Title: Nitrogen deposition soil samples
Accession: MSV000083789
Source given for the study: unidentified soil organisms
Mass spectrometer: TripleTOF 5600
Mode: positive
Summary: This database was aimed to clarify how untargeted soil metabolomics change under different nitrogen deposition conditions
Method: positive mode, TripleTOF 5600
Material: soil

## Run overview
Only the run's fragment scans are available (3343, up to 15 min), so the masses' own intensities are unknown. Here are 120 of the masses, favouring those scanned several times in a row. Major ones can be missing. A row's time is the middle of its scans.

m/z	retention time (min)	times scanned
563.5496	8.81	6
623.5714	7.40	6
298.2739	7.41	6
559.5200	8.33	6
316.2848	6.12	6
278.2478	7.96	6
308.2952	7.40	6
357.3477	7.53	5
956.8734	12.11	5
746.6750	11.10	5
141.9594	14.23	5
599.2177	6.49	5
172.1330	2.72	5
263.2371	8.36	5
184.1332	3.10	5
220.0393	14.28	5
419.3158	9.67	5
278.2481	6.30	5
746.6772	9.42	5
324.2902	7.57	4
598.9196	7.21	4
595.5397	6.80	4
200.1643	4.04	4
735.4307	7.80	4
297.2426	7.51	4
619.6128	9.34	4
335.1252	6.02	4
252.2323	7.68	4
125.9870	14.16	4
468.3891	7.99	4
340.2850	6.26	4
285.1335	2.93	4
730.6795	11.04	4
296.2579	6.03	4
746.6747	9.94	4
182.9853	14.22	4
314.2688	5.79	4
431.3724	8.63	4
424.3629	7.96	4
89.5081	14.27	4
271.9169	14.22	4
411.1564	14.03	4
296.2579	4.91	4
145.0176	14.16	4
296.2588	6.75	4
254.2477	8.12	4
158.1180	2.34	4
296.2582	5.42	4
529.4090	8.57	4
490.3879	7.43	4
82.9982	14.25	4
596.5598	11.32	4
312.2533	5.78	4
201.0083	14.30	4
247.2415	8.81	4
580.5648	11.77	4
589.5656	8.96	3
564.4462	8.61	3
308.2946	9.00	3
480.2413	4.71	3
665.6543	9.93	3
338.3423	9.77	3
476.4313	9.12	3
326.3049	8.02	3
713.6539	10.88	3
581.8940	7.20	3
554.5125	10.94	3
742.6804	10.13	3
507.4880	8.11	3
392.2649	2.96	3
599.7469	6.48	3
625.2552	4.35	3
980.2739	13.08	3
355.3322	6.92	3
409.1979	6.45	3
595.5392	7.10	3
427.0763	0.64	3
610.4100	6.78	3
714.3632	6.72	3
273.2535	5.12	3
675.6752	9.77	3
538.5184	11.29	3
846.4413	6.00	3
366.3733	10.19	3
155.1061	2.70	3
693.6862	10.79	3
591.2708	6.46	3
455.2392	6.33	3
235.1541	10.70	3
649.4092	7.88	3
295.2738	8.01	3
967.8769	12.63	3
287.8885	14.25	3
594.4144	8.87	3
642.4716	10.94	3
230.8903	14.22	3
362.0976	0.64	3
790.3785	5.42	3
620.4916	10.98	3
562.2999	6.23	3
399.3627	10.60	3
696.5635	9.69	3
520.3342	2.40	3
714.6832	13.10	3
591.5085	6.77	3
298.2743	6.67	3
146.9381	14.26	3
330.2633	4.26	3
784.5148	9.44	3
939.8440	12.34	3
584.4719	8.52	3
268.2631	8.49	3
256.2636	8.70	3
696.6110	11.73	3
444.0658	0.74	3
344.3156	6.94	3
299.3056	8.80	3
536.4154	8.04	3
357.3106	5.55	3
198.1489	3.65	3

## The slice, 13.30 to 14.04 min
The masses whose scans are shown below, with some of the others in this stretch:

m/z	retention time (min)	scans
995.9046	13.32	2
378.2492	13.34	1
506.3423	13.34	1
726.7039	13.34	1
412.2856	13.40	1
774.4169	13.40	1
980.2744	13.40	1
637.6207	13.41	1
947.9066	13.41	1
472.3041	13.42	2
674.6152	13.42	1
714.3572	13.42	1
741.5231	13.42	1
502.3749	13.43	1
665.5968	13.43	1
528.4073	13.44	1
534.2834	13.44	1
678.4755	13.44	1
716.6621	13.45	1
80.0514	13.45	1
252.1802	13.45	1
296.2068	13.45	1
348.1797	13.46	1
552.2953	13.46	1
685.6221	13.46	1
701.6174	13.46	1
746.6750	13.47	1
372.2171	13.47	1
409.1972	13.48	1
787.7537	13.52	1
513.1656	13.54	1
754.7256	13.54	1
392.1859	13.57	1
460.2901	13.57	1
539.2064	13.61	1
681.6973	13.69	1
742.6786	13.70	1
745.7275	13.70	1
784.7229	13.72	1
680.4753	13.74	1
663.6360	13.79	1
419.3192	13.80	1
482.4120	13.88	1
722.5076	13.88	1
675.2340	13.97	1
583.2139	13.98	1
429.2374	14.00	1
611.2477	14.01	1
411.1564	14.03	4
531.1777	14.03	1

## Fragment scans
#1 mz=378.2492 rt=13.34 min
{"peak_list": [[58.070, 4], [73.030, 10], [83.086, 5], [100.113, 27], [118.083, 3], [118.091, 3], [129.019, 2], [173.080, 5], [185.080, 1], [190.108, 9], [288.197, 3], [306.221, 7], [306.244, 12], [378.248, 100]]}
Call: Tentative composition C18H36NO7+. The call may need more than this one scan. Confidence 0.75.
Peaks: m/z 83.086 C6H11+; m/z 129.019 C5H5O4+; m/z 185.080 C9H13O4+; m/z 190.108 C8H16NO4+; m/z 288.197 C18H26NO2+; m/z 378.248 C18H36NO7+ precursor

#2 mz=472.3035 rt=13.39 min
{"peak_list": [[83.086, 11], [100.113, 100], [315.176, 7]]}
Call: Fragments with one fitting formula: 100.113 C6H14N+, 83.086 C6H11+.

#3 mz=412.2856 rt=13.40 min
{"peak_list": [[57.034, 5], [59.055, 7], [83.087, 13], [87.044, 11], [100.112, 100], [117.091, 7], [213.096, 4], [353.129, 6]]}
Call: Fragments with one fitting formula: 100.112 C6H14N+, 87.044 C4H7O2+.

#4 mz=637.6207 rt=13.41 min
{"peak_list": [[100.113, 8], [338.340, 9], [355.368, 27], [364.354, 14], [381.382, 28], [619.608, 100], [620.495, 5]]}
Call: Tentative composition C40H81N2O3+. This scan alone may not settle the call.

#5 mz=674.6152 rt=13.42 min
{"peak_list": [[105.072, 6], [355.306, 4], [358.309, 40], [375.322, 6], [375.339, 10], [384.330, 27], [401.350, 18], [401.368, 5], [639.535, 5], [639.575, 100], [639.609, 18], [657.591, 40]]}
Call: Losses from the precursor: NH3 to 657.591, H2O + NH3 to 639.575.

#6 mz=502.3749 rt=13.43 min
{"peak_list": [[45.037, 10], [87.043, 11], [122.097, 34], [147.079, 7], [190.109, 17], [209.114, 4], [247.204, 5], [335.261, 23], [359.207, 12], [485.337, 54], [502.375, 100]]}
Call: Fragments with one fitting formula: 122.097 C8H12N+, 87.043 C4H7O2+.

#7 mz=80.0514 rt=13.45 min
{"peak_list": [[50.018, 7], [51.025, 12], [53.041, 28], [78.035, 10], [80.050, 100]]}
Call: Composition C5H6N+; not identified further.

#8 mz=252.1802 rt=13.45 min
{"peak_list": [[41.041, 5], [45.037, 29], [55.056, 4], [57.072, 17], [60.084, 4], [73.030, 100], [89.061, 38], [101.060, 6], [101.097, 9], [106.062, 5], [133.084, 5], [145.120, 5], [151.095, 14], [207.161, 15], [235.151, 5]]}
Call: Composition C11H26NO5+; not identified further. Another ion of the same compound would help confirm this.

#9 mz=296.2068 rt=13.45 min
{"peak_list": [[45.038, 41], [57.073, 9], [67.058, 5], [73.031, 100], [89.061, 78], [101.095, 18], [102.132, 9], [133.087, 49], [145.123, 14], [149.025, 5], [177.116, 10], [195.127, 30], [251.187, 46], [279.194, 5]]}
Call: Fragments with one fitting formula: 145.123 C8H17O2+, 133.087 C6H13O3+.

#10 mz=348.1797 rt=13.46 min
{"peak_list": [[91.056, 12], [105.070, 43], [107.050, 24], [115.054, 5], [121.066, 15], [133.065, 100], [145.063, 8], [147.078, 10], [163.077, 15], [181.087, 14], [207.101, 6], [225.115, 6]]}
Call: C19H26NO5+; most likely C19H22O5 as [M+NH4]+. No structure assigned. Confidence 0.74.
Peaks: m/z 105.070 C8H9+; m/z 115.054 C9H7+; m/z 133.065 C9H9O+; m/z 181.087 C10H13O3+; m/z 207.101 C12H15O3+
Candidates for C19H22O5 [M+NH4]+, with the chance of each: OCC(O)COc1ccc(Cc2ccc(OCC3CO3)cc2)cc1 9%; OCC(O)COc1ccccc1Cc1ccccc1OCC1CO1 6%; OCC(O)COc1ccccc1Cc1ccc(OCC2CO2)cc1 5%; none of these 80%

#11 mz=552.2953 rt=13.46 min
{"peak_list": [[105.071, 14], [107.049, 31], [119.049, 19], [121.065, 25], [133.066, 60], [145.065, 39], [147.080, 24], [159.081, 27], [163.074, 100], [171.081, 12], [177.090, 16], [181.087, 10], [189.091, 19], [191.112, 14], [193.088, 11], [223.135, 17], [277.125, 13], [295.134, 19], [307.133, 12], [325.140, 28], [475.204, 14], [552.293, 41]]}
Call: Tentative composition C32H42NO7+. This scan alone may not settle the call. Confidence 0.74.
Peaks: m/z 107.049 C7H7O+; m/z 119.049 C8H7O+; m/z 121.065 C8H9O+; m/z 145.065 C10H9O+; m/z 147.080 C10H11O+; m/z 159.081 C11H11O+; m/z 171.081 C12H11O+; m/z 177.090 C11H13O2+; m/z 181.087 C10H13O3+; m/z 189.091 C12H13O2+; m/z 193.088 C14H11N+•; m/z 223.135 C16H17N+•; m/z 295.134 C19H19O3+; m/z 307.133 C20H19O3+; m/z 552.293 C32H42NO7+ precursor

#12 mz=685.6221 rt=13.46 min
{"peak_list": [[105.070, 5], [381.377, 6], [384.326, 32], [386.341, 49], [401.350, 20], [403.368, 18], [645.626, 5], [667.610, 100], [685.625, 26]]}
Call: C44H81N2O3+; most likely C44H80N2O3 as [M+H]+. No structure assigned. Confidence 0.88. Class: Fatty Acyls.
Peaks: m/z 105.070 C8H9+; m/z 384.326 C26H42NO+; m/z 386.341 C26H44NO+; m/z 403.368 C26H47N2O+; m/z 667.610 C44H79N2O2+ (loss of H2O); m/z 685.625 C44H81N2O3+ precursor
Candidates for C44H80N2O3 [M+H]+, with the chance of each: CCCCCCCCCCCCCCCCCC(=O)NCc1cccc(CNC(=O)CCCCCCCCCCC(O)CCCCCC)c1 23%; CCCCCCCCCCCCCCCCCC(=O)NCc1cccc(CNC(=O)CCCCCCCCCCCCCCCCCO)c1 (in silico) 3%; none of these 74%

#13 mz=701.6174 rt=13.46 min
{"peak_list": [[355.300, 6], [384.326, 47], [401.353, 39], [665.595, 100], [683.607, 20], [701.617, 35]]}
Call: Tentatively CCCCCCC(O)CCCCCCCCCCC(=O)NCc1cccc(CNC(=O)CCCCCCCCCCC(O)CCCCCC)c1 or a related isomer (C44H80N2O4, [M+H]+). Confidence 0.55. Class: Fatty Acyls.
Peaks: m/z 355.300 C25H39O+; m/z 384.326 C26H42NO+; m/z 401.353 C26H45N2O+; m/z 665.595 C44H77N2O2+ (loss of 2 H2O); m/z 683.607 C44H79N2O3+ (loss of H2O); m/z 701.617 C44H81N2O4+ precursor

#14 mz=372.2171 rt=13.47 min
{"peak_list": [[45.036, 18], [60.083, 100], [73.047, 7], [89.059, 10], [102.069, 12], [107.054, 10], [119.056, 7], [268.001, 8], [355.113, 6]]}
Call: Composition C22H30NO4+; not identified further. Another ion of the same compound would help confirm this.

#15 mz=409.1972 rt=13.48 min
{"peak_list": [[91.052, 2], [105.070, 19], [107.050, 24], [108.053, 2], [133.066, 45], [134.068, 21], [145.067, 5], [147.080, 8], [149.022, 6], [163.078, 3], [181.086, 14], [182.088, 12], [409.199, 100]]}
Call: Tentative composition C23H30NaO5+. Another ion of the same compound would help confirm this. Confidence 0.51.
Peaks: m/z 105.070 C8H9+; m/z 107.050 C7H7O+; m/z 133.066 C9H9O+; m/z 147.080 C10H11O+; m/z 149.022 C6H6NaO3+; m/z 181.086 C10H13O3+; m/z 409.199 C23H30NaO5+ precursor

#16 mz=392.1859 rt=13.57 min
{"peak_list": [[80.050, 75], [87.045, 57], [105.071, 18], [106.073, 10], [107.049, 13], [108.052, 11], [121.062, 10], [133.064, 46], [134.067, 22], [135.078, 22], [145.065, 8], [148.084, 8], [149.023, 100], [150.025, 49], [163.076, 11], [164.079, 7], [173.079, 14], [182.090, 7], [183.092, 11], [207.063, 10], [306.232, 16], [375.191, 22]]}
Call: Fragments with one fitting formula: 105.071 C8H9+, 87.045 C4H7O2+, 80.050 C5H6N+.

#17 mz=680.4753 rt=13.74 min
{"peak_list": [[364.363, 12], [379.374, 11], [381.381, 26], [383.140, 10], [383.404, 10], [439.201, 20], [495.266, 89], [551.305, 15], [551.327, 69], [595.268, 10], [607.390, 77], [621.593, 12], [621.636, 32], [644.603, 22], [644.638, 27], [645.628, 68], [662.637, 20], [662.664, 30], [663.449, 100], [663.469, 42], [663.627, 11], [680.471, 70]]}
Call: Ranked ion formulas (unconfirmed): C35H70NO9S+, score 0.19. Losses from the precursor: NH3 to 663.449.

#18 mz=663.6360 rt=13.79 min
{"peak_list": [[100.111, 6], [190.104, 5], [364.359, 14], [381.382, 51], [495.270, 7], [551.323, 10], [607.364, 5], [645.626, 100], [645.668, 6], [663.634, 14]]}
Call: C42H83N2O3+; most likely C42H82N2O3 as [M+H]+. No structure assigned. Confidence 0.74. Class: Fatty Acyls.
Peaks: m/z 100.111 C6H14N+; m/z 364.359 C24H46NO+; m/z 381.382 C24H49N2O+; m/z 645.626 C42H81N2O2+ (loss of H2O); m/z 663.634 C42H83N2O3+ precursor
Candidates, with the chance of each: CCCCCCC(O)CCCCCCCCCCC(=O)NCCCCCCNC(=O)CCCCCCCCCCC(O)CCCCCC as [M+H-H2O]+ 6%; CCCCCCCCC=CCCCCCCCC(=O)NCCCCCCNC(=O)CCCCCCCCCCC(O)CCCCCC as [M+H]+ (in silico) 6%; none of these 88%

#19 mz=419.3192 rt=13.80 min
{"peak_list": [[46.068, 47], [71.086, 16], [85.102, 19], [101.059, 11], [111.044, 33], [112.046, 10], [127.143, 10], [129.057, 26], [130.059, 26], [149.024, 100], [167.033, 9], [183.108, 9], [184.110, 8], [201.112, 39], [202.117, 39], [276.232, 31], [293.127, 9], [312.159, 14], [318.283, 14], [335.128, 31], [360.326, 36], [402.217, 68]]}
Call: Fragments with one fitting formula: 85.102 C6H13+, 71.086 C5H11+.

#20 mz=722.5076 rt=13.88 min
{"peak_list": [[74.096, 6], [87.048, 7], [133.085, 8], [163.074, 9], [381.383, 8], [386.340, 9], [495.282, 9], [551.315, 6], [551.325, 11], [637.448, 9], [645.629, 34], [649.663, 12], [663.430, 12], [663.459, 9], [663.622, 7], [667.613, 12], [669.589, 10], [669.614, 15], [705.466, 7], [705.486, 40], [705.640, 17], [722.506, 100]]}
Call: Fragments with one fitting formula: 74.096 C4H12N+.

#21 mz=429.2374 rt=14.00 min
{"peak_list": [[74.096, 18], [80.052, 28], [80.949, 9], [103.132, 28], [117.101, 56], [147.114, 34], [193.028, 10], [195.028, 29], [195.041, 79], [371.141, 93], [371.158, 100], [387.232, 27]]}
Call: Fragments with one fitting formula: 117.101 C5H13N2O+, 74.096 C4H12N+.

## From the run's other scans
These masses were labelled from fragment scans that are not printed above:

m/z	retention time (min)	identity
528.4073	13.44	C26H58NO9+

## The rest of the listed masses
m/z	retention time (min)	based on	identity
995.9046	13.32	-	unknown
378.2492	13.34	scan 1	tentatively C18H36NO7+
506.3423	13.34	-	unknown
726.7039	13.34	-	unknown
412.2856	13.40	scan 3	unknown
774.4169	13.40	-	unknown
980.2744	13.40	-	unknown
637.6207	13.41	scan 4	tentatively C40H81N2O3+
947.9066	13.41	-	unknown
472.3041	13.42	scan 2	unknown
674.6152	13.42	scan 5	unknown
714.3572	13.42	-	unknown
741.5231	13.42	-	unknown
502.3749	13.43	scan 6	unknown
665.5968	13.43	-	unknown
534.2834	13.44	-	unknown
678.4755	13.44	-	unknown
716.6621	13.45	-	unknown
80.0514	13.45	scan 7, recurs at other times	probably C5H6N+ (perhaps background, or a peak's tail)
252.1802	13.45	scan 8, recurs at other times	probably C11H26NO5+ (perhaps background, or a peak's tail)
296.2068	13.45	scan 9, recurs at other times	unknown (perhaps background, or a peak's tail)
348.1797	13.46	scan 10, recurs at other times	probably C19H22O5 [M+NH4]+ (perhaps background, or a peak's tail)
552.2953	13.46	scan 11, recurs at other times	tentatively C32H42NO7+ (perhaps background, or a peak's tail)
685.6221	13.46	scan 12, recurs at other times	probably C44H80N2O3 [M+H]+ (perhaps background, or a peak's tail)
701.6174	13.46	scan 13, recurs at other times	tentatively CCCCCCC(O)CCCCCCCCCCC(=O)NCc1cccc(CNC(=O)CCCCCCCCCCC(O)CCCCCC)c1 or an isomer, C44H80N2O4 [M+H]+, usually a lab contaminant (perhaps background, or a peak's tail)
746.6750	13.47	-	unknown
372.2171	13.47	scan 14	probably C22H30NO4+
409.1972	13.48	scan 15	tentatively C23H30NaO5+
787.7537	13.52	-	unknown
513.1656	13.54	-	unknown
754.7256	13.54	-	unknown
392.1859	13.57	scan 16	unknown
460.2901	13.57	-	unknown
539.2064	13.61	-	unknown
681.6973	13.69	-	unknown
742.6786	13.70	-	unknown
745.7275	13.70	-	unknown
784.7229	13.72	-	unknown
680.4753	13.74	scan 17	unknown
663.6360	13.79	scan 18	probably C42H82N2O3 [M+H]+
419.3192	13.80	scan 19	unknown
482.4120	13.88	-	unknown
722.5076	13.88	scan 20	unknown
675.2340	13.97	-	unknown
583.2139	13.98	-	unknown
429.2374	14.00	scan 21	unknown
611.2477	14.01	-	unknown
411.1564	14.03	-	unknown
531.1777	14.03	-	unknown